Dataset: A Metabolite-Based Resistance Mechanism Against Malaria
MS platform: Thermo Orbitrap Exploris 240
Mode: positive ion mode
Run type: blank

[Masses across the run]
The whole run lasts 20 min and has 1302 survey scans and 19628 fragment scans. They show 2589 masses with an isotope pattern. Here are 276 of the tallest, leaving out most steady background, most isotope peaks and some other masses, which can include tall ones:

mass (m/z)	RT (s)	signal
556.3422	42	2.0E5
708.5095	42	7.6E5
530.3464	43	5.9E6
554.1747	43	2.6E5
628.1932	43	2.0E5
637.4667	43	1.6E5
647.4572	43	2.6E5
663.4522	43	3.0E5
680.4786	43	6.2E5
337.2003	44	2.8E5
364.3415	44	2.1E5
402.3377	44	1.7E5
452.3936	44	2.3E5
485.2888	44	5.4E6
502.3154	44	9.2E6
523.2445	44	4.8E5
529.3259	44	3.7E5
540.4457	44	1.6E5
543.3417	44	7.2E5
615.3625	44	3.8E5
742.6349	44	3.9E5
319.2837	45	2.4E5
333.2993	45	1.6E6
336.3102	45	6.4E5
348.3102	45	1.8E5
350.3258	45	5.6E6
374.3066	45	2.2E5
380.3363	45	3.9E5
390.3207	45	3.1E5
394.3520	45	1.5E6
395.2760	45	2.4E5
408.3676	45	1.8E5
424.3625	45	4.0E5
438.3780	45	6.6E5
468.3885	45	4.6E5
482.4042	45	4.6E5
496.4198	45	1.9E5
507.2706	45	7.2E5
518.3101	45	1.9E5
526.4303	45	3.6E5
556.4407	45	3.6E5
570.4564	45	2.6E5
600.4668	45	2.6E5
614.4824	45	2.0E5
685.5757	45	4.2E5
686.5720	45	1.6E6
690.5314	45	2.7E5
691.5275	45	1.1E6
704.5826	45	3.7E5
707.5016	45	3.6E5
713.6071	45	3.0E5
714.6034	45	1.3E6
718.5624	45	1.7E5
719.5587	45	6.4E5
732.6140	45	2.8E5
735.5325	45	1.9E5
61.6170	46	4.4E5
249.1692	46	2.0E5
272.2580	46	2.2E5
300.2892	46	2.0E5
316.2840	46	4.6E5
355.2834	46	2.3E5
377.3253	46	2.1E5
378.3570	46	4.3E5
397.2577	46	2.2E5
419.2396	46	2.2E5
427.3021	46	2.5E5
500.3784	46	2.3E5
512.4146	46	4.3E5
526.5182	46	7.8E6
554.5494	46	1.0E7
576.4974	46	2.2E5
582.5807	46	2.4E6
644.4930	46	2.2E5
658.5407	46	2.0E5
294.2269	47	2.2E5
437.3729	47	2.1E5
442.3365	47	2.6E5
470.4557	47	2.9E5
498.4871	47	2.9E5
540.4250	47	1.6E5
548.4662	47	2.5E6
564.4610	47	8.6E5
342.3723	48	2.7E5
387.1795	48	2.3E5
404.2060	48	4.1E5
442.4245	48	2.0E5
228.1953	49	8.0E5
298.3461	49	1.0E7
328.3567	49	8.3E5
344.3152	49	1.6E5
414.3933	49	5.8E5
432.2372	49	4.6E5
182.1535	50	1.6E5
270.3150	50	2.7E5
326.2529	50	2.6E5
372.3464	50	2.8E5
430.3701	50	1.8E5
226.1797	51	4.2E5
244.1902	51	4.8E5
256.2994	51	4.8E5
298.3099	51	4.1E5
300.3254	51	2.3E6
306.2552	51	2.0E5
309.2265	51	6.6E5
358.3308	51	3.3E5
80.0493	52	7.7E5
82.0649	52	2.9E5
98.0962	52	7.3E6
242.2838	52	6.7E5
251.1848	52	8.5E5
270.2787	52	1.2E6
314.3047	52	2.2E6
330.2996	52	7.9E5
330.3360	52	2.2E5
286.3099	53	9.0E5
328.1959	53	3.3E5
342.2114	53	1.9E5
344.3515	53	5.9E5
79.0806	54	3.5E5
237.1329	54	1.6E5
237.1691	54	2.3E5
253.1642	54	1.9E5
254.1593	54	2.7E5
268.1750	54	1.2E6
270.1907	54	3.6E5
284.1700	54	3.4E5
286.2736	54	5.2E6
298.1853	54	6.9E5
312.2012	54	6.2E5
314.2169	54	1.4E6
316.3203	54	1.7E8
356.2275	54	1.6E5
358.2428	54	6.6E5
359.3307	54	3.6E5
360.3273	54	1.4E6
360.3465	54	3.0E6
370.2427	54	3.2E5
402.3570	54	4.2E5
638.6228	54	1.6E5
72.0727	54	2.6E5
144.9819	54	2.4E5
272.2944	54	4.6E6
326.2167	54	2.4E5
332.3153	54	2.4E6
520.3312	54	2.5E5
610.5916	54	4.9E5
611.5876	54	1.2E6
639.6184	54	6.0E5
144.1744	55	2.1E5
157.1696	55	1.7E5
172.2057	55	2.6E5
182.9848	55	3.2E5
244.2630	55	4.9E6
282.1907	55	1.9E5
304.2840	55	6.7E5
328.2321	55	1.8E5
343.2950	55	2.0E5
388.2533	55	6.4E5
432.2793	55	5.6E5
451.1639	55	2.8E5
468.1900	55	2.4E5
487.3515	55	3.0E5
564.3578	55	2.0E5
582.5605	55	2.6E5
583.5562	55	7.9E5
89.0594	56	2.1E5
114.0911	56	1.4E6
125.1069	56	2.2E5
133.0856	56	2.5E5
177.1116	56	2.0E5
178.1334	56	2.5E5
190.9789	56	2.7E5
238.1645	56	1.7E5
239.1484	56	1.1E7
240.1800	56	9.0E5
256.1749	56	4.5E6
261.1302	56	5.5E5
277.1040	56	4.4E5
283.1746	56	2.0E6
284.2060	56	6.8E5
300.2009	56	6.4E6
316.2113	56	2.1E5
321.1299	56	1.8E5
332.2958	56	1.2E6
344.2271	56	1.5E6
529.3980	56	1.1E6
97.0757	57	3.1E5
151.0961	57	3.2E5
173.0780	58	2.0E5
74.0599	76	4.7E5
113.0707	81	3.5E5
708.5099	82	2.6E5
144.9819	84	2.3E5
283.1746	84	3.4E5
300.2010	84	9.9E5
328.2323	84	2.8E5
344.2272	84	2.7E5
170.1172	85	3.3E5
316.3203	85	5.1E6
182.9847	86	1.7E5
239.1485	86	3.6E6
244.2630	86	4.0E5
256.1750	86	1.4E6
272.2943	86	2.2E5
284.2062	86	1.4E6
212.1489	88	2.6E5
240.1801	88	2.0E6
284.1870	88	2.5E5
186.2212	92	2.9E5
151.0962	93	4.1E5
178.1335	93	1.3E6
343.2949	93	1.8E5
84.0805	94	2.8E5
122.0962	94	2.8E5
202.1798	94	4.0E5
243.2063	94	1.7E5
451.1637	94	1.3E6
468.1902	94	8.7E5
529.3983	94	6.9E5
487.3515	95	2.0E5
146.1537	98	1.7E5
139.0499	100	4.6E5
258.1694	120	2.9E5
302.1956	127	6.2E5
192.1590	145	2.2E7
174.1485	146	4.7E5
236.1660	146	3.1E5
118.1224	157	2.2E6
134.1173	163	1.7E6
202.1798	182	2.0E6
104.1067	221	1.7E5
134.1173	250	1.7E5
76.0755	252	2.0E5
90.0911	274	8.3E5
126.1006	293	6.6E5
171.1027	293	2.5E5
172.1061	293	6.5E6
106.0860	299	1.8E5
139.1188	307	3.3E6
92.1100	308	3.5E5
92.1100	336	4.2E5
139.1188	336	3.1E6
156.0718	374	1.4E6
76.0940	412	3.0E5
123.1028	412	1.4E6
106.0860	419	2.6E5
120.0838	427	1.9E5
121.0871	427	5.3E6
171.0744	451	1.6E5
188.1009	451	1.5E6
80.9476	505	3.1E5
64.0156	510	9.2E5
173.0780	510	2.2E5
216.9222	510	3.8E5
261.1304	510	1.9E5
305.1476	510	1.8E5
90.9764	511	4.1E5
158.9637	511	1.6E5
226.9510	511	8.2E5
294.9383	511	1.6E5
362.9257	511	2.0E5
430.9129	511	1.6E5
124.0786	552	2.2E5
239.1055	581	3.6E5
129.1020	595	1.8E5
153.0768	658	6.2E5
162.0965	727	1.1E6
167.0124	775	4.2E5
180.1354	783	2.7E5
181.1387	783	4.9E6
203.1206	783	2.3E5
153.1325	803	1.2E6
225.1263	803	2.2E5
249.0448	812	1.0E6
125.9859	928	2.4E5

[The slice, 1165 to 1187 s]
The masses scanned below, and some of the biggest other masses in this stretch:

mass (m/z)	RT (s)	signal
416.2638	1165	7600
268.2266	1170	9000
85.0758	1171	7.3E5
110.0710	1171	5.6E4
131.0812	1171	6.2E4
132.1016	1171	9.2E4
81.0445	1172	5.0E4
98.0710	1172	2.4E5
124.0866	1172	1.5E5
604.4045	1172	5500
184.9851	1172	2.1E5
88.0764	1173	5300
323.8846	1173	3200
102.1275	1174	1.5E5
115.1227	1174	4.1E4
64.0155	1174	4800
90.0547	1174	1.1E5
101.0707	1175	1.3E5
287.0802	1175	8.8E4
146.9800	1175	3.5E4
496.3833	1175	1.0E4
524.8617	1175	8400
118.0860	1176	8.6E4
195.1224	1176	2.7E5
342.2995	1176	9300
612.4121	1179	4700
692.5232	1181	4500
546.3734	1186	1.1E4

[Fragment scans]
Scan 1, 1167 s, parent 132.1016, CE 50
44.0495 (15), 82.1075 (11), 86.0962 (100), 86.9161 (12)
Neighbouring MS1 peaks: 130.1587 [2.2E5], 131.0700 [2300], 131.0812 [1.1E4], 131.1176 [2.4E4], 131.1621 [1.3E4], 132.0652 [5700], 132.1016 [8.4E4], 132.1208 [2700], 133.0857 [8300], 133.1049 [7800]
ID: Ion C6H14NO2+, likely [M+H]+ of C6H13NO2; structure open. Confidence 0.92. Class: Carboxylic acids and derivatives.
Assigned peaks: m/z 44.0495 C2H6N+ | m/z 86.0962 C5H12N+
Possible structures for C6H13NO2 [M+H]+ (probability): Leucine, CC(C)CC(N)C(=O)O 26% | not listed 74%

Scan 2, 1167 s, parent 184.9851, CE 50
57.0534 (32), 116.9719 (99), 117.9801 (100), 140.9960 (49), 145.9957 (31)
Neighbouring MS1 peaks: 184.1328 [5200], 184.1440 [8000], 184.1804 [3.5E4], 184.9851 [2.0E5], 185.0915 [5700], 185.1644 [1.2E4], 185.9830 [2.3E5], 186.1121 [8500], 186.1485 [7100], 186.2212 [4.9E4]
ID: Likely inorganic or metal-containing ion. A better scan would help confirm this. Confidence 0.78.

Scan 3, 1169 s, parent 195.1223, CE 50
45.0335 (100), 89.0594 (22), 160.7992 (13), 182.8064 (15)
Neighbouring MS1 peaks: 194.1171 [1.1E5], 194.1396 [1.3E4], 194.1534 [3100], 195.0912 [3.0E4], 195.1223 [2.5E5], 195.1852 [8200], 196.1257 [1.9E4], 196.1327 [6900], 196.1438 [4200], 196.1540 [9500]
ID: Ion C8H19O5+, likely [M+H]+ of C8H18O5; structure open. Confidence 0.75.
Assigned peaks: m/z 45.0335 C2H5O+ | m/z 89.0594 C4H9O2+

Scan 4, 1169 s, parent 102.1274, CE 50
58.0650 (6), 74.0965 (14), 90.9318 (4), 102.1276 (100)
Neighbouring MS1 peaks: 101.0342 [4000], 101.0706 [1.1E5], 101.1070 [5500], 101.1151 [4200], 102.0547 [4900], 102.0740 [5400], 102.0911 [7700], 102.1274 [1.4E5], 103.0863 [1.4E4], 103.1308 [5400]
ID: Ion C6H16N+, likely [M+H]+ of C6H15N; structure open. Confidence 0.74. Class: Organonitrogen compounds.
Assigned peaks: m/z 58.0650 C3H8N+ | m/z 74.0965 C4H12N+ | m/z 102.1276 precursor
Possible structures for C6H15N [M+H]+ (probability): Triethylamine, CCN(CC)CC 30% | hexylamine, CCCCCCN 11% | not listed 59%

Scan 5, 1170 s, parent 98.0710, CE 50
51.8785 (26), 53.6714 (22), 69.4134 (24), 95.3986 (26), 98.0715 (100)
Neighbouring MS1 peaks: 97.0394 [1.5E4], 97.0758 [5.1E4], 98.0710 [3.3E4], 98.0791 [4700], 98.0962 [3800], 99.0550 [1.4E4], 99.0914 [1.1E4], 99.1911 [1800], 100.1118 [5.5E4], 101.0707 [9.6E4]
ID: Composition C4H8N3+; not identified further. A better scan would help confirm this.

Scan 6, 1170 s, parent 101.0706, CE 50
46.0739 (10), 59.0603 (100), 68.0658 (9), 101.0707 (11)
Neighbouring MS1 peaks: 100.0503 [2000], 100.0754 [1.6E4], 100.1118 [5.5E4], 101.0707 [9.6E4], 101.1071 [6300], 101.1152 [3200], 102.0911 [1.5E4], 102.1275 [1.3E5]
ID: Ion formula probably C4H9N2O+. Confidence 0.87.
Assigned peaks: m/z 59.0603 C2H7N2+ | m/z 101.0707 precursor

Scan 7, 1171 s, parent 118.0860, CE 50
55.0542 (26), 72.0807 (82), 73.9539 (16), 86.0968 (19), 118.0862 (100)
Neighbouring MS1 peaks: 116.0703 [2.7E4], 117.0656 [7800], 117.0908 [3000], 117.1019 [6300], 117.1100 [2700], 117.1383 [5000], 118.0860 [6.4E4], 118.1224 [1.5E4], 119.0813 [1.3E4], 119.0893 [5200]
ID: Composition C5H12NO2+; not identified further. Confidence 1.00. Class: Carboxylic acids and derivatives.
Assigned peaks: m/z 55.0542 C4H7+ | m/z 72.0807 C4H10N+ | m/z 118.0862 precursor

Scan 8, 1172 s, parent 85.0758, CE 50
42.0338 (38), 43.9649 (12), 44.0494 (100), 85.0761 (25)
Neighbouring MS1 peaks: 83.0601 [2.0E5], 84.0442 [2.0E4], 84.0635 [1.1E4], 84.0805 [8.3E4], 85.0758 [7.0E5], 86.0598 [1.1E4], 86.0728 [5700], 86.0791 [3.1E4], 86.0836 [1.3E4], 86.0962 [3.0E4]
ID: Composition C4H9N2+; not identified further. Confidence 0.98.
Assigned peaks: m/z 42.0338 C2H4N+ | m/z 44.0494 C2H6N+ | m/z 85.0761 precursor

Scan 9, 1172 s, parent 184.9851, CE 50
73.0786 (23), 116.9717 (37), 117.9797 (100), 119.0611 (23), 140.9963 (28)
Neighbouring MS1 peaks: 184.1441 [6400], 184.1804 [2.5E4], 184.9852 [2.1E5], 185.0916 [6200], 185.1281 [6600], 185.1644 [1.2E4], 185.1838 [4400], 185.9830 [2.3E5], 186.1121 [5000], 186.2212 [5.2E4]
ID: Likely inorganic or metal-containing ion. A better scan would help confirm this. Confidence 0.78.

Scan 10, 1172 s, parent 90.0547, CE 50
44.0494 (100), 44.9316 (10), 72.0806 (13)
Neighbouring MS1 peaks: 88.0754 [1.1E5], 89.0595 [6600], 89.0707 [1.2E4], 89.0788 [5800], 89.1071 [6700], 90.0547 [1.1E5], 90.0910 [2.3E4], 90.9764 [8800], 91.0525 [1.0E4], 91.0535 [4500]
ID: Ion C3H8NO2+, likely [M+H]+ of C3H7NO2; structure open. Confidence 0.99. Class: Carboxylic acids and derivatives.
Assigned peaks: m/z 44.0494 C2H6N+
Possible structures for C3H7NO2 [M+H]+ (probability): Alanine, CC(N)C(=O)O 15% | Sarcosine, CNCC(=O)O 6% | not listed 79%

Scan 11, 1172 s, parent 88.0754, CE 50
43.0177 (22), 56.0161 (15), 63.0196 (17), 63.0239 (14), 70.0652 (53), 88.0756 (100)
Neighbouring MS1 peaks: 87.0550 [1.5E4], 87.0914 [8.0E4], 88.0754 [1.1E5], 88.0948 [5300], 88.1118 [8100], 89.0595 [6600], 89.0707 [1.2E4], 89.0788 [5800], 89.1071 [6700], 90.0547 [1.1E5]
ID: Ion C4H10NO+, likely [M+H]+ of C4H9NO; structure open. Confidence 0.73.
Assigned peaks: m/z 43.0177 C2H3O+ | m/z 70.0652 C4H8N+ | m/z 88.0756 precursor
Possible structures for C4H9NO [M+H]+ (probability): 2-(1-Aziridinyl)ethanol, OCCN1CC1 25% | (1-methylaziridin-2-yl)methanol, CN1CC1CO 4% | not listed 71%

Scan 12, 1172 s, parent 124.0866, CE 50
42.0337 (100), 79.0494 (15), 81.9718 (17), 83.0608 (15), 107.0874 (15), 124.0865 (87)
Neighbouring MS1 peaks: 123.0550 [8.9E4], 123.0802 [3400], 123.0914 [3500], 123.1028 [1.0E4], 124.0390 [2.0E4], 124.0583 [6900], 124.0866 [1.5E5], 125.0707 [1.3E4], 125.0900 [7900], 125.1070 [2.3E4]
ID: Tentative formulas, best first: C6H10N3+ 0.24.

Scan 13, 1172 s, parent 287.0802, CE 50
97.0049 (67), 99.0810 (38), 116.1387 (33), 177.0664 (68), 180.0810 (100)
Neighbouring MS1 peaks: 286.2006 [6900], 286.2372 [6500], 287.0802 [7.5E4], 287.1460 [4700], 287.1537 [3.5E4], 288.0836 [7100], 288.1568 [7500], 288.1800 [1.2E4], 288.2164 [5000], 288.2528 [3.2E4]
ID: Composition C9H21O6P2+; not identified further. Confidence 0.95. Class: Organooxygen compounds. A better scan would help confirm this.
Assigned peaks: m/z 97.0049 CH6O3P+ | m/z 99.0810 C6H11O+ | m/z 177.0664 C7H14O3P+

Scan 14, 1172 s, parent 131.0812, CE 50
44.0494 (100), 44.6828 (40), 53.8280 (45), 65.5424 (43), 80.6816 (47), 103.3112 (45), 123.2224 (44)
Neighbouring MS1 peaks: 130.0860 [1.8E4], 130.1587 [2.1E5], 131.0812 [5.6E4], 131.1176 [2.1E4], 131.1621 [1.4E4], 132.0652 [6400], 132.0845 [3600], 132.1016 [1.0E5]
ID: Composition C5H11N2O2+; not identified further. A better scan would help confirm this.

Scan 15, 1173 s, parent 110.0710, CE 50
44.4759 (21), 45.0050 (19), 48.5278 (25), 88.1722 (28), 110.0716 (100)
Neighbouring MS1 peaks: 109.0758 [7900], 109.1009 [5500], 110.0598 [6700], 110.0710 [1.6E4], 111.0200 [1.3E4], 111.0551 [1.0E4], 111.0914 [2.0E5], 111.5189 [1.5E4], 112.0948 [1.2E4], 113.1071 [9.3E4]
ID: Composition C5H8N3+; not identified further. A better scan would help confirm this.

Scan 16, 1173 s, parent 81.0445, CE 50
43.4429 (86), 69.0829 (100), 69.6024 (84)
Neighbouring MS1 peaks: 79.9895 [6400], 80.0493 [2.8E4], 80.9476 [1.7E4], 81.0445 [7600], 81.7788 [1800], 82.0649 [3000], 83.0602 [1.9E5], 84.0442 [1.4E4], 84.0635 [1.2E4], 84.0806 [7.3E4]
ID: Composition C4H5N2+; not identified further. A better scan would help confirm this. Some main peaks are unassigned, so the spectrum may be mixed. The spectrum may be mixed.

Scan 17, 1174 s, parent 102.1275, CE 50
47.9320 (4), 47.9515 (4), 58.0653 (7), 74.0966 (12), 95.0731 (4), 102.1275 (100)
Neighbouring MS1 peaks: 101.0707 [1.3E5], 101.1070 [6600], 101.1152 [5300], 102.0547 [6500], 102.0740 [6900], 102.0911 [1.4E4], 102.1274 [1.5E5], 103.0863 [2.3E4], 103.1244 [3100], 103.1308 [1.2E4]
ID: Ion C6H16N+, likely [M+H]+ of C6H15N; structure open. Confidence 0.73. Class: Organonitrogen compounds.
Assigned peaks: m/z 58.0653 C3H8N+ | m/z 74.0966 C4H12N+ | m/z 102.1275 precursor
Possible structures for C6H15N [M+H]+ (probability): Triethylamine, CCN(CC)CC 30% | hexylamine, CCCCCCN 12% | not listed 58%

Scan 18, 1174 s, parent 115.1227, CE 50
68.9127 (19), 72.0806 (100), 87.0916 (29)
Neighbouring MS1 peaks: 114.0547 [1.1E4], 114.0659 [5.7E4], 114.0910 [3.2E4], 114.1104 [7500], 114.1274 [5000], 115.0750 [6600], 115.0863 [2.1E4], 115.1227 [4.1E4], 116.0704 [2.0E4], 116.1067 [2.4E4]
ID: Composition C6H15N2+; not identified further. Confidence 1.00.
Assigned peaks: m/z 72.0806 C4H10N+ | m/z 87.0916 C4H11N2+

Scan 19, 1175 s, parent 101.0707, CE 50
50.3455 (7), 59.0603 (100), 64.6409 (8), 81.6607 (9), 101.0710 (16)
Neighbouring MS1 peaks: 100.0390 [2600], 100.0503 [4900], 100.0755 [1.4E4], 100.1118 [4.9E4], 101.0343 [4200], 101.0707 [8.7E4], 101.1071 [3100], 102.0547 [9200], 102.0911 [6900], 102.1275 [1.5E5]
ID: Ion C4H9N2O+, likely [M+H]+ of C4H8N2O; structure open. A better scan would help confirm this. Confidence 0.90.
Assigned peaks: m/z 59.0603 C2H7N2+ | m/z 101.0710 precursor

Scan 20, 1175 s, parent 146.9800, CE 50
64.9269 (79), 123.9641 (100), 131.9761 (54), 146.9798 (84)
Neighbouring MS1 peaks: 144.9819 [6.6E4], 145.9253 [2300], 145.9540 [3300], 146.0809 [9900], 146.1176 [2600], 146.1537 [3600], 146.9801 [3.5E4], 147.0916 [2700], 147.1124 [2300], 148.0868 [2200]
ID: Likely inorganic or metal-containing ion. A better scan would help confirm this. Confidence 0.78.

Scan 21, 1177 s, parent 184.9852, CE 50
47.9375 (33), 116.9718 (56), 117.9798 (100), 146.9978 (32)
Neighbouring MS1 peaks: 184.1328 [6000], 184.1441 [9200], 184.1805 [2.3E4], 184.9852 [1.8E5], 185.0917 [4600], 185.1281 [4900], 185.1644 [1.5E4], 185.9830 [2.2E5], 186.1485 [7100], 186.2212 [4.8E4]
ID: Likely inorganic or metal-containing ion. Confidence 0.65.

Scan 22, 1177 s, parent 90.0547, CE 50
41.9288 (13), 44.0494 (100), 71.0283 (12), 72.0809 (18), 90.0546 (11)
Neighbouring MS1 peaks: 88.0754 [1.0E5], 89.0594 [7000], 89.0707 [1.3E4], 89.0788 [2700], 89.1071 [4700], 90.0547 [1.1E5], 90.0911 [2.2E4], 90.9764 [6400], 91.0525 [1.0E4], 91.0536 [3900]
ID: Ion C3H8NO2+, likely [M+H]+ of C3H7NO2; structure open. Confidence 0.75.
Assigned peaks: m/z 44.0494 C2H6N+ | m/z 90.0546 precursor
Possible structures for C3H7NO2 [M+H]+ (probability): Sarcosine, CNCC(=O)O 26% | not listed 74%

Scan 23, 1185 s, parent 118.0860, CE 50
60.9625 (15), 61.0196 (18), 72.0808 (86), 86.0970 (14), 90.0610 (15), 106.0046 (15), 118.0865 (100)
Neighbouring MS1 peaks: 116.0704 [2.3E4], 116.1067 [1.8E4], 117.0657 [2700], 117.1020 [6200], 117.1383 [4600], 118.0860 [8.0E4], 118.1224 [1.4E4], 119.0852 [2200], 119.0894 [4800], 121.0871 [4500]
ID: Composition C5H12NO2+; not identified further. Confidence 0.96.
Assigned peaks: m/z 72.0808 C4H10N+ | m/z 118.0865 precursor

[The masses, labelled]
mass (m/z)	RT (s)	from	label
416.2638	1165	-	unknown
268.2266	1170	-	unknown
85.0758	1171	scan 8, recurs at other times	C4H9N2+ (perhaps background, or a peak's tail)
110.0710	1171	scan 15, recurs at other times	probably C5H8N3+ (perhaps background, or a peak's tail)
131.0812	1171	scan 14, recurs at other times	probably C5H11N2O2+ (perhaps background, or a peak's tail)
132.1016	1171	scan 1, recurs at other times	probably C6H13NO2 [M+H]+ (perhaps background, or a peak's tail)
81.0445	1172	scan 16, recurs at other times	probably C4H5N2+ (the spectrum may be mixed) (perhaps background, or a peak's tail)
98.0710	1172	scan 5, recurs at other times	probably C4H8N3+ (perhaps background, or a peak's tail)
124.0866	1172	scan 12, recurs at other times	unknown (perhaps background, or a peak's tail)
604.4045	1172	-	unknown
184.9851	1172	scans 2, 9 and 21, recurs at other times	probably an inorganic or metal-containing ion (perhaps background, or a peak's tail)
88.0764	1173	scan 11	probably C4H9NO [M+H]+
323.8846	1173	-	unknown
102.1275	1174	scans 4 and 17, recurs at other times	probably C6H15N [M+H]+ (perhaps background, or a peak's tail)
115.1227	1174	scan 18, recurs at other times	C6H15N2+ (perhaps background, or a peak's tail)
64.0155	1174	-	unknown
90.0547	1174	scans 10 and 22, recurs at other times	probably C3H7NO2 [M+H]+ (perhaps background, or a peak's tail)
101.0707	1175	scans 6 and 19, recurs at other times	probably C4H8N2O [M+H]+ (perhaps background, or a peak's tail)
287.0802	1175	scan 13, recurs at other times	probably C9H21O6P2+ (perhaps background, or a peak's tail)
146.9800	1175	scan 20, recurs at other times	probably an inorganic or metal-containing ion (perhaps background, or a peak's tail)
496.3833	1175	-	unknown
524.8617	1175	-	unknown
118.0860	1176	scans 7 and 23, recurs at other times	C5H12NO2+ (perhaps background, or a peak's tail)
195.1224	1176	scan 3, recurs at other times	probably C8H18O5 [M+H]+ (perhaps background, or a peak's tail)
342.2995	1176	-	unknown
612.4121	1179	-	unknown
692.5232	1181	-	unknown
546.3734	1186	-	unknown